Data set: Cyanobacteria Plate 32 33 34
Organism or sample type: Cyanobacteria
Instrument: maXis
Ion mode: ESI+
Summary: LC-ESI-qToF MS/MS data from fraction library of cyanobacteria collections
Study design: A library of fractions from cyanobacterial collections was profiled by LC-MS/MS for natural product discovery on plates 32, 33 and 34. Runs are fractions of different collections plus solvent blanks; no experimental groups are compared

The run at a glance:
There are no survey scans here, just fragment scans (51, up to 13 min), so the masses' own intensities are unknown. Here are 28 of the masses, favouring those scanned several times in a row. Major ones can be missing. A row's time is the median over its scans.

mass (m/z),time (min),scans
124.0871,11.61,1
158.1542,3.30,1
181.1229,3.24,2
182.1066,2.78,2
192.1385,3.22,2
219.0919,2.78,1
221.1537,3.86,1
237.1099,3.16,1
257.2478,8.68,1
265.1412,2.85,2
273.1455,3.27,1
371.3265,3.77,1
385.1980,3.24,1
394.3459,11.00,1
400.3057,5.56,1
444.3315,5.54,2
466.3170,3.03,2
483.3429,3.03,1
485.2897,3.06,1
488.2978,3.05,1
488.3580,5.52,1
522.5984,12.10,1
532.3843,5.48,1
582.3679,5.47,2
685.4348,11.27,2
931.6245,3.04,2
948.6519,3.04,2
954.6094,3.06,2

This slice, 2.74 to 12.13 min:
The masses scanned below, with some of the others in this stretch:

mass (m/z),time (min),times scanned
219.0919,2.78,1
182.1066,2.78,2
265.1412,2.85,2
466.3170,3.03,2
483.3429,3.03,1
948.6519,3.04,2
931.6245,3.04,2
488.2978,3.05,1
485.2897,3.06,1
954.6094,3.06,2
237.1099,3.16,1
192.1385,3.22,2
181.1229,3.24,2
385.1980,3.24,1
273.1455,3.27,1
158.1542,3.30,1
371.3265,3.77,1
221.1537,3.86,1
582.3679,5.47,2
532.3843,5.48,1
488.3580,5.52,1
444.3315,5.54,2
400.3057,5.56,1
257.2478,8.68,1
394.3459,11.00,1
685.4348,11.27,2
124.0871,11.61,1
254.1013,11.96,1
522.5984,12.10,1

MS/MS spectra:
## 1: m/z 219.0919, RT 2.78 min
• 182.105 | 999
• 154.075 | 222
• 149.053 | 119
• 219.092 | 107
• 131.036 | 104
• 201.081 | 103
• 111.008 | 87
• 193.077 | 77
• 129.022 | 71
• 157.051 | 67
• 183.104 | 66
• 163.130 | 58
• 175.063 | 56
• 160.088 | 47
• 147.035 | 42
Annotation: Precursor loses H2O to 201.081.

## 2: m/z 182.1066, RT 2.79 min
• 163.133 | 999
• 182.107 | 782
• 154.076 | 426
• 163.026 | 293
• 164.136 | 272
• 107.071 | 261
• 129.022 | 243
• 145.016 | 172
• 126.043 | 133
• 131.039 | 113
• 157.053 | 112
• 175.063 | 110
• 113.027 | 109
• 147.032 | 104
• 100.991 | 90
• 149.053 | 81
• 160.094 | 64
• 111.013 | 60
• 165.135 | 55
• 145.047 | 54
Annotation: Precursor loses C2H4 to 154.076, C4H8 to 126.043.

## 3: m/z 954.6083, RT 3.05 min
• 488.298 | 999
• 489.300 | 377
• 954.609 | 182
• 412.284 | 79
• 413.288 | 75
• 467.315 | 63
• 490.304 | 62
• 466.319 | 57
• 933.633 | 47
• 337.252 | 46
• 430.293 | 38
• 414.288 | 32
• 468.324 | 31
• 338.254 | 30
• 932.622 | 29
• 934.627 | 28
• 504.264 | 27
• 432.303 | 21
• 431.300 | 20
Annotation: Composition C52H86N2NaO12+; not identified further. What was isolated is the M+1 isotope of that ion.

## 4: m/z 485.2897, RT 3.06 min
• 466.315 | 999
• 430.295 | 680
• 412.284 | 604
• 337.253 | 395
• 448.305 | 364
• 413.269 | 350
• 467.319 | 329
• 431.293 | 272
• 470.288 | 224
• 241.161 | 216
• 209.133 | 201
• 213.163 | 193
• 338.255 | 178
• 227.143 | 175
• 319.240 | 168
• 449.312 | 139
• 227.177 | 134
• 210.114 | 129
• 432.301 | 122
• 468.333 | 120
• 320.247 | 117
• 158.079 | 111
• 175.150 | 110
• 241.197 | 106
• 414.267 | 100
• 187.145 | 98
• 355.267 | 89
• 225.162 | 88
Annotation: Precursor loses HCl to 449.312.

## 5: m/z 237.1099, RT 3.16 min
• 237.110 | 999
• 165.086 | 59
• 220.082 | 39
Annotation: Composition C11H18NaO4+; not identified further. Another ion of the same compound would help confirm this.

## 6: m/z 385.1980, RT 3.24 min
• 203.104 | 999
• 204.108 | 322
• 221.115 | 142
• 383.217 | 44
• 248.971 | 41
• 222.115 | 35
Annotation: Not annotated.

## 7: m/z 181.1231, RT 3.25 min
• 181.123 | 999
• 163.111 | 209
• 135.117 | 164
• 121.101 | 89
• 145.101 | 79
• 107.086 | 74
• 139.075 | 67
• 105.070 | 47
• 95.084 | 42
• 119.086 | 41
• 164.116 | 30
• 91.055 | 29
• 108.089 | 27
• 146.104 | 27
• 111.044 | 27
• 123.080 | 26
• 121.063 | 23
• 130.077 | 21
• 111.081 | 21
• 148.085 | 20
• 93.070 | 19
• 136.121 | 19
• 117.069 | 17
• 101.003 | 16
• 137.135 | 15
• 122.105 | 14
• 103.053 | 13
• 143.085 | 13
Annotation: Likely Dihydroactinidiolide, CC1(C)CCCC2(C)OC(=O)C=C12 (C11H16O2, [M+H]+).
Peak formulas, by exact mass:
m/z 181.123 precursor
m/z 163.111 C11H15O+ loss of H2O
m/z 145.101 C11H13+ loss of 2 H2O
m/z 139.075 C8H11O2+ loss of C3H6
m/z 135.117 C10H15+ loss of CH2O2
m/z 130.077 C10H10+•
m/z 123.080 C8H11O+ loss of C3H6O
m/z 121.101 C9H13+ loss of C2H4O2
m/z 119.086 C9H11+ loss of C2H6O2
m/z 111.081 C7H11O+ loss of C4H6O
m/z 111.044 C6H7O2+ loss of C5H10
m/z 107.086 C8H11+ loss of C3H6O2
m/z 105.070 C8H9+ loss of C3H8O2
m/z 93.070 C7H9+ loss of C4H8O2
Ranked candidates for C11H16O2 [M+H]+:
80% Dihydroactinidiolide, CC1(C)CCCC2(C)OC(=O)C=C12
20% other

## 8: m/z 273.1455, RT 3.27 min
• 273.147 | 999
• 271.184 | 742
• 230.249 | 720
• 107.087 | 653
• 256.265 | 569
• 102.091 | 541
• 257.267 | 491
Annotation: Best ion formula, uncertain: C15H22NaO3+. A better scan would help confirm this. Much of the strong signal is not assigned to this ion.

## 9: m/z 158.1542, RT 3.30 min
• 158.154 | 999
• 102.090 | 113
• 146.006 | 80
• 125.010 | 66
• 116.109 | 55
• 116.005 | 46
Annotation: Likely formula C9H19NO ([M+H]+, ion C9H20NO+).

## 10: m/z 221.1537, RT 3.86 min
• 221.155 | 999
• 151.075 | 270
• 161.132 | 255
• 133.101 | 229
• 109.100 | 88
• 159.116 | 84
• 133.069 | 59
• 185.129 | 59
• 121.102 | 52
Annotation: Likely formula C14H20O2 ([M+H]+, ion C14H21O2+).
Peak formulas, by exact mass:
m/z 221.155 precursor
m/z 161.132 C12H17+ loss of C2H4O2
m/z 159.116 C12H15+ loss of C2H6O2
m/z 151.075 C9H11O2+ loss of C5H10
m/z 133.101 C10H13+ loss of C4H8O2
m/z 121.102 C9H13+
Ranked candidates for C14H20O2 [M+H]+:
21% C=C1CCCC2(C)CC3OC(=O)CC3CC12
8% C=C1CC2(CC3C(CC2C)C3(C)C)OC1=O
7% CC1=C2C3OC(=O)CC3CCC2(C)CCC1
5% CC1CCC=C2CC3OC(=O)CC3CC21C
59% other

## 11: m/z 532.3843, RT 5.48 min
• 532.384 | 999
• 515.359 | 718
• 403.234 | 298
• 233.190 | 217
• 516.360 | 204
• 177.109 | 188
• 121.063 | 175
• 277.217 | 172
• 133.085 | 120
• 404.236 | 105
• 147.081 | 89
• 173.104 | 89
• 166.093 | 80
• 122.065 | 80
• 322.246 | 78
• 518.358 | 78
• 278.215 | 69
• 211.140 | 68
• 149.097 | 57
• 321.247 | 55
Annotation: Tentatively CC(C)(C)CC(C)(C)c1ccc(OCCOCCOCCOCCOCCOCCOCCO)cc1 (C28H50O8, [M+NH4]+). Another ion of the same compound would help confirm this.
Peak formulas, by exact mass:
m/z 532.384 precursor
m/z 515.359 C28H51O8+ loss of NH3
m/z 403.234 C20H35O8+
m/z 277.217 C18H29O2+
m/z 233.190 C16H25O+
m/z 147.081 C10H11O+

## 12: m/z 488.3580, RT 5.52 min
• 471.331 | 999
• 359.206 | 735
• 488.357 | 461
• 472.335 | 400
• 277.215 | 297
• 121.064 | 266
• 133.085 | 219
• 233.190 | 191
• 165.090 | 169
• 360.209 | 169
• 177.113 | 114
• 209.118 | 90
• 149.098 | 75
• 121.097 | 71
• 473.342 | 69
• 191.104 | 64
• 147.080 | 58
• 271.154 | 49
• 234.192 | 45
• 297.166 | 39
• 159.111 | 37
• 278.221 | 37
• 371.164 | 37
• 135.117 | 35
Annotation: Likely CC(C)(C)CC(C)(C)c1ccc(OCCOCCOCCOCCOCCOCCO)cc1 (C26H46O7, [M+NH4]+).
Peak formulas, by exact mass:
m/z 488.357 precursor
m/z 471.331 C26H47O7+ loss of NH3
m/z 359.206 C18H31O7+ from *c1ccc(OCCOCCOCCOCCOCCOCCO)cc1
m/z 271.154 C14H23O5+
m/z 233.190 C16H25O+ from *CCOc1ccc(C(C)(C)CC(C)(C)C)cc1
m/z 209.118 C12H17O3+
m/z 147.080 C10H11O+
m/z 121.064 C8H9O+
Ranked candidates for C26H46O7 [M+NH4]+:
75% CC(C)(C)CC(C)(C)c1ccc(OCCOCCOCCOCCOCCOCCO)cc1
25% other

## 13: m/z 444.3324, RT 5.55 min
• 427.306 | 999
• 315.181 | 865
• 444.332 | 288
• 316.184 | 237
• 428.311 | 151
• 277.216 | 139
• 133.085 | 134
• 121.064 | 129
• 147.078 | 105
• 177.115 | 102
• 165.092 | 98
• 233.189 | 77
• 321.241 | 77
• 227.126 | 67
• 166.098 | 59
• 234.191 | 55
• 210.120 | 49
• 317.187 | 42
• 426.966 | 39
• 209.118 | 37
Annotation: Likely CC(C)(C)CC(C)(C)c1ccc(OCCOCCOCCOCCOCCO)cc1 (C24H42O6, [M+NH4]+).
Peak formulas, by exact mass:
m/z 444.332 precursor
m/z 427.306 C24H43O6+ loss of NH3
m/z 315.181 C16H27O6+ from *c1ccc(OCCOCCOCCOCCOCCO)cc1
m/z 233.189 C16H25O+ from *CCOc1ccc(C(C)(C)CC(C)(C)C)cc1
m/z 177.115 C11H15NO+•
m/z 121.064 C8H9O+
Ranked candidates for C24H42O6 [M+NH4]+:
75% CC(C)(C)CC(C)(C)c1ccc(OCCOCCOCCOCCOCCO)cc1
5% CCCCCC(C)(C)c1ccc(OCCOCCOCCOCCOCCO)cc1
20% other

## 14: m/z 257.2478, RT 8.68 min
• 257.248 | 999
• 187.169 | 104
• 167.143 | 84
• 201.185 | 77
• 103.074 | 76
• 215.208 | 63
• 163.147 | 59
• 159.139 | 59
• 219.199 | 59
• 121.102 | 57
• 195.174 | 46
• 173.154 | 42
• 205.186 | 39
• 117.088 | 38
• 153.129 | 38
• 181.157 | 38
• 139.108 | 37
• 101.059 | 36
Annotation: Likely formula C16H32O2 ([M+H]+, ion C16H33O2+).

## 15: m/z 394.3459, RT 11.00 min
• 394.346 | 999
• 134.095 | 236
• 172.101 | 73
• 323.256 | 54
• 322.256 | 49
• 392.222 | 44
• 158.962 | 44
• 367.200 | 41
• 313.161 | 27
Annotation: Composition C28H44N+; not identified further. A better scan would help confirm this.

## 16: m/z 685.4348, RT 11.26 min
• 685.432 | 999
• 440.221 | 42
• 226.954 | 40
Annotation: Likely Tris(2,4-di-tert-butylphenyl)phosphate, CC(C)(C)c1ccc(OP(=O)(Oc2ccc(C(C)(C)C)cc2C(C)(C)C)Oc2ccc(C(C)(C)C)cc2C(C)(C)C)c(C(C)(C)C)c1 (C42H63O4P, [M+Na]+). Another ion of the same compound would help confirm this.

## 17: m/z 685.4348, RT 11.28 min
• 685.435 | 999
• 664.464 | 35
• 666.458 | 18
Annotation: Best ion formula, uncertain: C42H63NaO4P+. Another ion of the same compound would help confirm this.

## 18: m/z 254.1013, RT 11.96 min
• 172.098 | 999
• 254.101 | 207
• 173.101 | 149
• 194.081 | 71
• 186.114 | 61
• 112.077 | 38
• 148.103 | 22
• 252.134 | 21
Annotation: Best ion formula, uncertain: C10H17NNaO5+. A better scan would help confirm this.
Peak formulas, by exact mass:
m/z 254.101 precursor
m/z 194.081 C10H12NO3+
m/z 172.098 C8H14NO3+ loss of C2H3NaO2
Ranked candidates for C10H17NO5 [M+Na]+:
21% 2-[acetyl(2-acetyloxyethyl)amino]ethyl acetate, CC(=O)OCCN(CCOC(C)=O)C(C)=O
4% CC(=O)OC1CN2CCC(O)C2C(O)C1O
3% (2-acetamido-3-acetyloxy-2-methylpropyl) acetate, CC(=O)NC(C)(COC(C)=O)COC(C)=O
72% other

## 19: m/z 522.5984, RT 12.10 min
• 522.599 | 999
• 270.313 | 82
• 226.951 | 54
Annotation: Composition C36H76N+; not identified further. A better scan would help confirm this.

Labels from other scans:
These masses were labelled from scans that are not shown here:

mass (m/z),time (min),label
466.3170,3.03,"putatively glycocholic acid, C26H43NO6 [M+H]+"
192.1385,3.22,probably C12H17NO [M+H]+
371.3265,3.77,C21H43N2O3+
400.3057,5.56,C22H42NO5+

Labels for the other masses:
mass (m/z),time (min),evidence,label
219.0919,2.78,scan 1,unknown
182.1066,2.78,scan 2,unknown
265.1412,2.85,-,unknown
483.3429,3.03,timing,probably [M+NH4]+ of the molecule that gives 466.3170 (putatively glycocholic acid)
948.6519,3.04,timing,probably [2M+NH4]+ of the molecule that gives 466.3170 (putatively glycocholic acid)
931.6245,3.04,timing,probably [2M+H]+ of the molecule that gives 466.3170 (putatively glycocholic acid)
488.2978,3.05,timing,probably [M+Na]+ of the molecule that gives 466.3170 (putatively glycocholic acid)
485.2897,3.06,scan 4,unknown
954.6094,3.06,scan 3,perhaps an isotope peak of C52H86N2NaO12+
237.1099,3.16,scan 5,probably C11H18NaO4+
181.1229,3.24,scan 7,"likely Dihydroactinidiolide, C11H16O2 [M+H]+"
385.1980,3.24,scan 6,unknown
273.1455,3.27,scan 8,tentatively C15H22NaO3+ (the spectrum may be mixed)
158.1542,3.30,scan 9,probably C9H19NO [M+H]+
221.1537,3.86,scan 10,probably C14H20O2 [M+H]+
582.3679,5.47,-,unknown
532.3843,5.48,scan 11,"tentatively CC(C)(C)CC(C)(C)c1ccc(OCCOCCOCCOCCOCCOCCOCCO)cc1, C28H50O8 [M+NH4]+, usually a lab contaminant"
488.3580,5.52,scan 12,"likely CC(C)(C)CC(C)(C)c1ccc(OCCOCCOCCOCCOCCOCCO)cc1, C26H46O7 [M+NH4]+, usually a lab contaminant"
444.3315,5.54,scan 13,"likely CC(C)(C)CC(C)(C)c1ccc(OCCOCCOCCOCCOCCO)cc1, C24H42O6 [M+NH4]+, usually a lab contaminant"
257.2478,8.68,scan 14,probably C16H32O2 [M+H]+
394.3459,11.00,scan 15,probably C28H44N+
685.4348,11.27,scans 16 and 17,"likely Tris(2,4-di-tert-butylphenyl)phosphate, C42H63O4P [M+Na]+, usually a lab contaminant"
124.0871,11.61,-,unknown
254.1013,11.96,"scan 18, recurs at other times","tentatively C10H17NNaO5+ (perhaps background, or a peak's tail)"
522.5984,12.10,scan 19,probably C36H76N+

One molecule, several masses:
- At 3.03 min, 5 masses probably come from one molecule, putatively glycocholic acid (C26H43NO6): 466.3170 [M+H]+, 488.2978 [M+Na]+, 483.3429 [M+NH4]+, 931.6245 [2M+H]+ and 948.6519 [2M+NH4]+.